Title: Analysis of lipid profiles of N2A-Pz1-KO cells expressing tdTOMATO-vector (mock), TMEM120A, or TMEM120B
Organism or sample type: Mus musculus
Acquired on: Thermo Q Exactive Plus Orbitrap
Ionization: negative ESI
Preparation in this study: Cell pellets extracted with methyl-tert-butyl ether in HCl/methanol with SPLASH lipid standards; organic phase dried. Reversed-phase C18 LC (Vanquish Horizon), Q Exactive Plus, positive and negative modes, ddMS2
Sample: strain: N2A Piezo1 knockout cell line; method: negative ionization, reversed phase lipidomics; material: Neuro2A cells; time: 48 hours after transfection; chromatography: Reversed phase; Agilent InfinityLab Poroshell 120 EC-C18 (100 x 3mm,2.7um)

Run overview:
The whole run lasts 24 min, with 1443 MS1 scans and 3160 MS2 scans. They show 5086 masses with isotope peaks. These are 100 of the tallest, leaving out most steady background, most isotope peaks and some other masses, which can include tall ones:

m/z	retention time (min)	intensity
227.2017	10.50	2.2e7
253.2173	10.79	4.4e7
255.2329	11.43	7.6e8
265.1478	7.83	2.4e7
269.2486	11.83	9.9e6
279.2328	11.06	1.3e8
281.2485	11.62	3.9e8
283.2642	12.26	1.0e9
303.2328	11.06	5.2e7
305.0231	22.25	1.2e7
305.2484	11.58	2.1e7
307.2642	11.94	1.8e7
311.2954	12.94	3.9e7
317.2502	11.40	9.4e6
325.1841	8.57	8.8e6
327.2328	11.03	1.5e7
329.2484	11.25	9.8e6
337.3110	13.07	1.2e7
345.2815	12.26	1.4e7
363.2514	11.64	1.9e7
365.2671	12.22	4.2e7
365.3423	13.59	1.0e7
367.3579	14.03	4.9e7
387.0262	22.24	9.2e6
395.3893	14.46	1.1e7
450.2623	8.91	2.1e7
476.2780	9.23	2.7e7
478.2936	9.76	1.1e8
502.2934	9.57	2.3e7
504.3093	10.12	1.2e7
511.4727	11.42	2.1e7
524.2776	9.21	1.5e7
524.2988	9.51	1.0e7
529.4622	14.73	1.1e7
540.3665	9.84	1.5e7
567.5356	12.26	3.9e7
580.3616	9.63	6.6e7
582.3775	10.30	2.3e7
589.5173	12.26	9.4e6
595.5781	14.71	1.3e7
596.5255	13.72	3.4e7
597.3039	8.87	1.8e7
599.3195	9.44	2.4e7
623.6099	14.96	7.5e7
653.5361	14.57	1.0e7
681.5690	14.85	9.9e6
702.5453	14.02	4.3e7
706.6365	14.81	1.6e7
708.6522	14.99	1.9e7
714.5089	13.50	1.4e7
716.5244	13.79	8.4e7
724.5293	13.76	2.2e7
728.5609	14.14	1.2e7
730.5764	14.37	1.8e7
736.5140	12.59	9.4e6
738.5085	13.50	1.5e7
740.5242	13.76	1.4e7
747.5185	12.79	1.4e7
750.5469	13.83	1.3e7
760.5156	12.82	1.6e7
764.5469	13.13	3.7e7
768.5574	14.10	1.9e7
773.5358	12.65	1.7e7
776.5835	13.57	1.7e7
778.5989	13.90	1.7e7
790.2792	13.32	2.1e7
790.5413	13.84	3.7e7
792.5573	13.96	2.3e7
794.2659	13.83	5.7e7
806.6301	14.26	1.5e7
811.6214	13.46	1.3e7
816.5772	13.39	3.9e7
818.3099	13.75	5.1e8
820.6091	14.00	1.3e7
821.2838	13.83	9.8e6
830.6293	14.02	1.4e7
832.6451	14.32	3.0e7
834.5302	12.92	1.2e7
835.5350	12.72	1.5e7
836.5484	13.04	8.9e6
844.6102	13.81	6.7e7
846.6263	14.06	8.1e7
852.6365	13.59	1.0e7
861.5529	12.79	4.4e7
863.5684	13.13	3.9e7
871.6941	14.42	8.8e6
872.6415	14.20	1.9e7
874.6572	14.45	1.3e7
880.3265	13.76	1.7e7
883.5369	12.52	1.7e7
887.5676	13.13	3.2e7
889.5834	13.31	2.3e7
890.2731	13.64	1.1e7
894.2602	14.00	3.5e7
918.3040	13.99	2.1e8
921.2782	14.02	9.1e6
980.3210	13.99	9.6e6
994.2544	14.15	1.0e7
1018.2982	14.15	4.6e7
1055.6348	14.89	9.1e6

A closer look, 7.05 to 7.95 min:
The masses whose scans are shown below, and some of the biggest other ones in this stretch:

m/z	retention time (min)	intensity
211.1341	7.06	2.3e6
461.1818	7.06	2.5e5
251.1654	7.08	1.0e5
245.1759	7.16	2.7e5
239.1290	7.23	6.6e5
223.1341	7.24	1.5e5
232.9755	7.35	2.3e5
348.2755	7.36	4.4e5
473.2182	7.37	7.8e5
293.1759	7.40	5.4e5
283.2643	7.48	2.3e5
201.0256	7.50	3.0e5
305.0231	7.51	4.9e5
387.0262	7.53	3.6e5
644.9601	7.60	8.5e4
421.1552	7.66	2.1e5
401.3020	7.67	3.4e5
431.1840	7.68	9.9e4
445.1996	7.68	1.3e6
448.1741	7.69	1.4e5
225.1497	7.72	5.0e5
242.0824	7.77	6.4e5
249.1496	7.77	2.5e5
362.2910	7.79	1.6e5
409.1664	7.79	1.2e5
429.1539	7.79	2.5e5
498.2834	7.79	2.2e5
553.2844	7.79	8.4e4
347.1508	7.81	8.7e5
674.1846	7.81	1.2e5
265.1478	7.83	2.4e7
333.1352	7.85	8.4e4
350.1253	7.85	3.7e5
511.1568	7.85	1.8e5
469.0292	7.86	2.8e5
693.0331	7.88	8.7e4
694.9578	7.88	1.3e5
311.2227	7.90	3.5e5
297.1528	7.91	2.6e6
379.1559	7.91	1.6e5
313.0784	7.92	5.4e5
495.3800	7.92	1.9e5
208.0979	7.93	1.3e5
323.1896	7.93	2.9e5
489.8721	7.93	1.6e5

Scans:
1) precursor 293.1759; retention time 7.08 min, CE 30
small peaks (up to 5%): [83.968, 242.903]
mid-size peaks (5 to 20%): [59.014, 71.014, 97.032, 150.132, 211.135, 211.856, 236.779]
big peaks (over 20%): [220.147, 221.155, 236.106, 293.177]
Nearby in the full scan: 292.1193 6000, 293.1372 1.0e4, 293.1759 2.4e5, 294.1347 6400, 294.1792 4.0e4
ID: Assigned product ions: 221.155 C14H21O2-, 59.014 C2H3O2-. Likely formula C17H26O4 ([M-H]-, ion C17H25O4-).
Chance of each structure for C17H26O4 [M-H]-:
- 36% CC(C)(C)C1=CC(O)(CCC(=O)O)C=C(C(C)(C)C)C1=O
- 4% CCOC(=O)C1=CC(O)(C(C)(C)C)C(=O)C(C(C)(C)C)=C1
- 4% (3,5-ditert-butyl-4-hydroxyphenyl) 3-hydroxypropanoate, CC(C)(C)c1cc(OC(=O)CCO)cc(C(C)(C)C)c1O
- 56% other

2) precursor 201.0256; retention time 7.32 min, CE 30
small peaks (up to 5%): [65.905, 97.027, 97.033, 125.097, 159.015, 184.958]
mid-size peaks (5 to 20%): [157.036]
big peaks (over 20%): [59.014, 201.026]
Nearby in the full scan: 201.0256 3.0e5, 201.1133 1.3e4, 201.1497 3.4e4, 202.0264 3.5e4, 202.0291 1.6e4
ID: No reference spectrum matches. Candidate ion formulas, none certain: C5H5N4O5-, score 0.31.

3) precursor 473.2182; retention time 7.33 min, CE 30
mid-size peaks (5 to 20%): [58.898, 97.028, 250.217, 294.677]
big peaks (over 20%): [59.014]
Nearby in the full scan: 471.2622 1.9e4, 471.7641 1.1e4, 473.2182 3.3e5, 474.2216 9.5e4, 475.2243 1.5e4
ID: Ion formula probably C26H33O8-. This scan alone may not settle the call.

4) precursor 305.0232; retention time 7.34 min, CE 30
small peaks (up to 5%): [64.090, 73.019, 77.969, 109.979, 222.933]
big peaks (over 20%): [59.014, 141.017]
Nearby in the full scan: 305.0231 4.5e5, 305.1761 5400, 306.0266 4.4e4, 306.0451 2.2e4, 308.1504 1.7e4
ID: Probably not a sample metabolite as such: salt cluster ion, C8H12O8Na3-.

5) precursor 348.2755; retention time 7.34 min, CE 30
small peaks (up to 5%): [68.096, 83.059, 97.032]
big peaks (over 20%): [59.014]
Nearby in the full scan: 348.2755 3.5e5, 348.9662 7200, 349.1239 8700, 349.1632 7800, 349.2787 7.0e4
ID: Ion formula probably C18H38NO5-.
Chance of each structure for C18H39NO5 [M-H]-:
- 23% 6-(dodecylamino)hexane-1,2,3,4,5-pentol, CCCCCCCCCCCCNCC(O)C(O)C(O)C(O)CO
- 77% other

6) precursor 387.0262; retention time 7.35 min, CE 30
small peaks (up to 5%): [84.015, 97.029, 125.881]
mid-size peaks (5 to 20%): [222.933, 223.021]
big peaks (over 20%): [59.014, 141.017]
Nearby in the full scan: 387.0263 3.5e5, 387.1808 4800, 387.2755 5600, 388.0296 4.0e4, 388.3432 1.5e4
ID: Probably not a sample metabolite as such: salt cluster ion, C10H15O10Na4-.

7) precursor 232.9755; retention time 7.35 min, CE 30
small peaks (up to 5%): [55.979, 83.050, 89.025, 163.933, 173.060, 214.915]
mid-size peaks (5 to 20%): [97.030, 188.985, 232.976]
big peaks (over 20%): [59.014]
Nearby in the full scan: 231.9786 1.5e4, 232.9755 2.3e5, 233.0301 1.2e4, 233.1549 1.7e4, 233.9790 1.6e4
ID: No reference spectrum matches. Candidate ion formulas, none certain: C7H5O7S-, score 0.21. Precursor loses CO2 to 188.985. Fragments with one fitting formula: 97.030 C5H5O2-, 59.014 C2H3O2-.

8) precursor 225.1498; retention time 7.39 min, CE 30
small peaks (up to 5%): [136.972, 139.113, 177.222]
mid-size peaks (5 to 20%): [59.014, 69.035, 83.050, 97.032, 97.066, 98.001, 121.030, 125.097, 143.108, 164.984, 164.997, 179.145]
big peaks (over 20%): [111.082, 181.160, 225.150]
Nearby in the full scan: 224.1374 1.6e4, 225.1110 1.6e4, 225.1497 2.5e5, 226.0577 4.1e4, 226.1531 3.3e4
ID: Assigned product ions: 181.160 C12H21O-, 111.082 C7H11O-, 69.035 C4H5O-. Ion formula C13H21O3-; adduct and structure open.

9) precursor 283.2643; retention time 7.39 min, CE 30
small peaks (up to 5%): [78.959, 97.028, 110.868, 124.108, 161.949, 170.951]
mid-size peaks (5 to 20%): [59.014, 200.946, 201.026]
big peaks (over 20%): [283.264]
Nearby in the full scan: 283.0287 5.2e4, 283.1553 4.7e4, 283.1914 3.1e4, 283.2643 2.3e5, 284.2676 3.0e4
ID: Likely formula C18H36O2 ([M-H]-, ion C18H35O2-).

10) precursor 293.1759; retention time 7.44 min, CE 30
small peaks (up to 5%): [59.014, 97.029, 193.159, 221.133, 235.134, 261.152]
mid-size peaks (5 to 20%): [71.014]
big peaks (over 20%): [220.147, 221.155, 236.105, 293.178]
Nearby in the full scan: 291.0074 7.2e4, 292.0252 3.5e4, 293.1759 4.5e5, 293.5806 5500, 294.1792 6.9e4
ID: Assigned ions: 221.155 C14H21O2-, 221.133 C17H17-, 71.014 C3H3O2-. Ion formula C17H25O4-; adduct and structure open.

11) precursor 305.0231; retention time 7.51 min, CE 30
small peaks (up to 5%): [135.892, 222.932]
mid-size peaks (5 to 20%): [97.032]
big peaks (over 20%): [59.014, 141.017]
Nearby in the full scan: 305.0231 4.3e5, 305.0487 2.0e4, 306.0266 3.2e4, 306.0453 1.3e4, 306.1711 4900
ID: Probably not a sample metabolite as such: salt cluster ion, C8H12O8Na3-.

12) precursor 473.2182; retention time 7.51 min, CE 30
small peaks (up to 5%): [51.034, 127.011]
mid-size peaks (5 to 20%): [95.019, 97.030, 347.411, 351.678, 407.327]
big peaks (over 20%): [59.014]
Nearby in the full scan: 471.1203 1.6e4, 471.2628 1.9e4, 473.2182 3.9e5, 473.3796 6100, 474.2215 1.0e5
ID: Ion formula probably C26H33O8-. This scan alone may not settle the call.

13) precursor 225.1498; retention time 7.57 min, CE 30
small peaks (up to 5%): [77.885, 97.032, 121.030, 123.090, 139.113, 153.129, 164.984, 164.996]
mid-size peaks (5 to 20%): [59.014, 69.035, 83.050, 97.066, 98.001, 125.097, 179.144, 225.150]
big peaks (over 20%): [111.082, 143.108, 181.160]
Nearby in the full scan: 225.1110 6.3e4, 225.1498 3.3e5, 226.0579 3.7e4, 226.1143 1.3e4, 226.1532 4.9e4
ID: Assigned product ions: 181.160 C12H21O-, 143.108 C8H15O2-, 111.082 C7H11O-. Ion formula C13H21O3-; adduct and structure open.

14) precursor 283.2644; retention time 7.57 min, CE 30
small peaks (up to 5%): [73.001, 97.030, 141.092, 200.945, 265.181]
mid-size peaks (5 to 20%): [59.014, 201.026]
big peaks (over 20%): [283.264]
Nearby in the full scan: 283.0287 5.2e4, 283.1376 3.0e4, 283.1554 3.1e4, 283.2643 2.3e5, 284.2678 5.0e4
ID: Fragments: 141.092 C8H13O2-, 59.014 C2H3O2-. Likely formula C18H36O2 ([M-H]-, ion C18H35O2-).

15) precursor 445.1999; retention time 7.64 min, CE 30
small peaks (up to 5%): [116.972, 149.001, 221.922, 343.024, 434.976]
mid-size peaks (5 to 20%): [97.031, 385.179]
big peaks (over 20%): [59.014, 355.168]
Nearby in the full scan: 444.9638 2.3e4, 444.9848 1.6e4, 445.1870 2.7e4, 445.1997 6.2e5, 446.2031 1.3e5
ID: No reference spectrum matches. Candidate ion formulas, none certain: C21H34O8P-, score 0.88. The first would be C21H35O8P as [M-H]-. Assuming C21H34O8P-: assigned ions: 385.179 C19H30O6P-, 355.168 C18H28O5P-, 59.014 C2H3O2-. Precursor loses C2H4O2 to 385.179.

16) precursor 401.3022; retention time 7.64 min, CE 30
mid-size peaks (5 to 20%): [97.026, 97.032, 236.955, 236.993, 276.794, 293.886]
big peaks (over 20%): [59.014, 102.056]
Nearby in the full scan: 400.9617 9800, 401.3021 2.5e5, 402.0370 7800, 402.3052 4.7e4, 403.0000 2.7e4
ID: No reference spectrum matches. Candidate ion formulas, none certain: C21H41N2O5-, score 0.26. Fragments with one fitting formula: 102.056 C4H8NO2-, 59.014 C2H3O2-.

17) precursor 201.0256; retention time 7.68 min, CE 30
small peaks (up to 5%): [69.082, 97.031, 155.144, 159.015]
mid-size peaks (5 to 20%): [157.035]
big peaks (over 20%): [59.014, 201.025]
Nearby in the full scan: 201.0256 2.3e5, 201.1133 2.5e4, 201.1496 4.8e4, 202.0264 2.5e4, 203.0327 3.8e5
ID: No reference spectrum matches. Candidate ion formulas, none certain: C5H13O4S2-, score 0.16.

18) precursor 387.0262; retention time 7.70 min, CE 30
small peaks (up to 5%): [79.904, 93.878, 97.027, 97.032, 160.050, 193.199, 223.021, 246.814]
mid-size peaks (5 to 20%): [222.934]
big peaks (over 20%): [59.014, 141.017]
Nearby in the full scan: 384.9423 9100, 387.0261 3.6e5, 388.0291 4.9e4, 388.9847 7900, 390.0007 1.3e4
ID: Probably not a sample metabolite as such: salt cluster ion, C10H15O10Na4-.

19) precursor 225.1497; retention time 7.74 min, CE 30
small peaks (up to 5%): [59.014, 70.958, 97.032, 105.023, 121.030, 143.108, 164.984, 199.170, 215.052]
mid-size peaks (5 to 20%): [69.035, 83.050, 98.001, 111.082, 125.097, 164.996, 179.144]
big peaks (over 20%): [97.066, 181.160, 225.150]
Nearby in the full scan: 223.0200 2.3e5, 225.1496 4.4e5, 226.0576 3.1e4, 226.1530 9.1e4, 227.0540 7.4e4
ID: Peaks explained: 181.160 C12H21O-, 179.144 C12H19O-, 125.097 C8H13O-, 111.082 C7H11O-, 97.066 C6H9O-, 69.035 C4H5O-. Ion formula C13H21O3-; adduct and structure open.

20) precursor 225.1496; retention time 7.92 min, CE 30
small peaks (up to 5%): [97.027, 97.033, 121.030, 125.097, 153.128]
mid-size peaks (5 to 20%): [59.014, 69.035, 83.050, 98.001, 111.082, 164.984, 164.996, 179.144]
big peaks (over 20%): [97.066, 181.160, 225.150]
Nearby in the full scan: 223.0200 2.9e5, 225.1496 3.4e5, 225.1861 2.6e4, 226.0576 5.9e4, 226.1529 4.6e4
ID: Assigned product ions: 181.160 C12H21O-, 179.144 C12H19O-, 111.082 C7H11O-, 97.066 C6H9O-, 83.050 C5H7O-, 69.035 C4H5O-. Ion formula C13H21O3-; adduct and structure open.

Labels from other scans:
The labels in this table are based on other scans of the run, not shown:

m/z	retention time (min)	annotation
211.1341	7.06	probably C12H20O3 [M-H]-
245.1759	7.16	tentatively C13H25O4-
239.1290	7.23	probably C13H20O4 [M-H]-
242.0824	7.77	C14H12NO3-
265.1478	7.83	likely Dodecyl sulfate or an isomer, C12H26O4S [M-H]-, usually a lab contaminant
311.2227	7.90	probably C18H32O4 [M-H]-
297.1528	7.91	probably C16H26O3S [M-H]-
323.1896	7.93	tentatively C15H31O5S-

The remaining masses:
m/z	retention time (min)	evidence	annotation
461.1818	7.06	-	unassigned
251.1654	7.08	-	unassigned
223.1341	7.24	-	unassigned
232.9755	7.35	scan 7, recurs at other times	unassigned (perhaps background, or a peak's tail)
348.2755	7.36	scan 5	tentatively C18H38NO5-
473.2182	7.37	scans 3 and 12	tentatively C26H33O8-
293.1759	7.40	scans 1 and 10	probably C17H26O4 [M-H]-
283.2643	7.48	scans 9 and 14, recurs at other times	probably C18H36O2 [M-H]- (perhaps background, or a peak's tail)
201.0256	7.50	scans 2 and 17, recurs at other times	unassigned (perhaps background, or a peak's tail)
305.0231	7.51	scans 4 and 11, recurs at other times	probably a salt cluster ion (perhaps background, or a peak's tail)
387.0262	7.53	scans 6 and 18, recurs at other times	probably a salt cluster ion (perhaps background, or a peak's tail)
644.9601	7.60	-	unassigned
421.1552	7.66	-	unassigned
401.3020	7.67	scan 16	unassigned
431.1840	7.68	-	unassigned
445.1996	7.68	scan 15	unassigned
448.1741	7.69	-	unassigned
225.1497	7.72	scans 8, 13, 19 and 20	C13H21O3-
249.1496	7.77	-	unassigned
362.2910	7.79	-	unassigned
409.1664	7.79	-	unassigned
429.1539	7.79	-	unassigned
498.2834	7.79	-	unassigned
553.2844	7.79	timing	probably [2M+Na-2H]- of the molecule that gives 265.1478 (likely Dodecyl sulfate or an isomer), usually a lab contaminant
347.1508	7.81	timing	probably [M-H+CH3COONa]- of the molecule that gives 265.1478 (likely Dodecyl sulfate or an isomer), usually a lab contaminant
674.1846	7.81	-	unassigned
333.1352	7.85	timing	probably [M-H+HCOONa]- of the molecule that gives 265.1478 (likely Dodecyl sulfate or an isomer), usually a lab contaminant
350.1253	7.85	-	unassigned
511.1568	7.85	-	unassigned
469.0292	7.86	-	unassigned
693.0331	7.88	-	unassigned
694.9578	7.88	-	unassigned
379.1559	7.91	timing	probably [M-H+CH3COONa]- of the molecule that gives 297.1528 (C16H26O3S)
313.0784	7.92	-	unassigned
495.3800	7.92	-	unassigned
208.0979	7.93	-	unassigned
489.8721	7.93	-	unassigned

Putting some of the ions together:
- At 7.83 min, 4 masses probably come from one molecule, likely Dodecyl sulfate or an isomer (C12H26O4S), usually a lab contaminant: 265.1478 [M-H]-, 333.1352 [M-H+HCOONa]-, 347.1508 [M-H+CH3COONa]- and 553.2844 [2M+Na-2H]-.
- At 7.91 min, 2 masses probably come from one molecule, C16H26O3S: 297.1528 [M-H]- and 379.1559 [M-H+CH3COONa]-.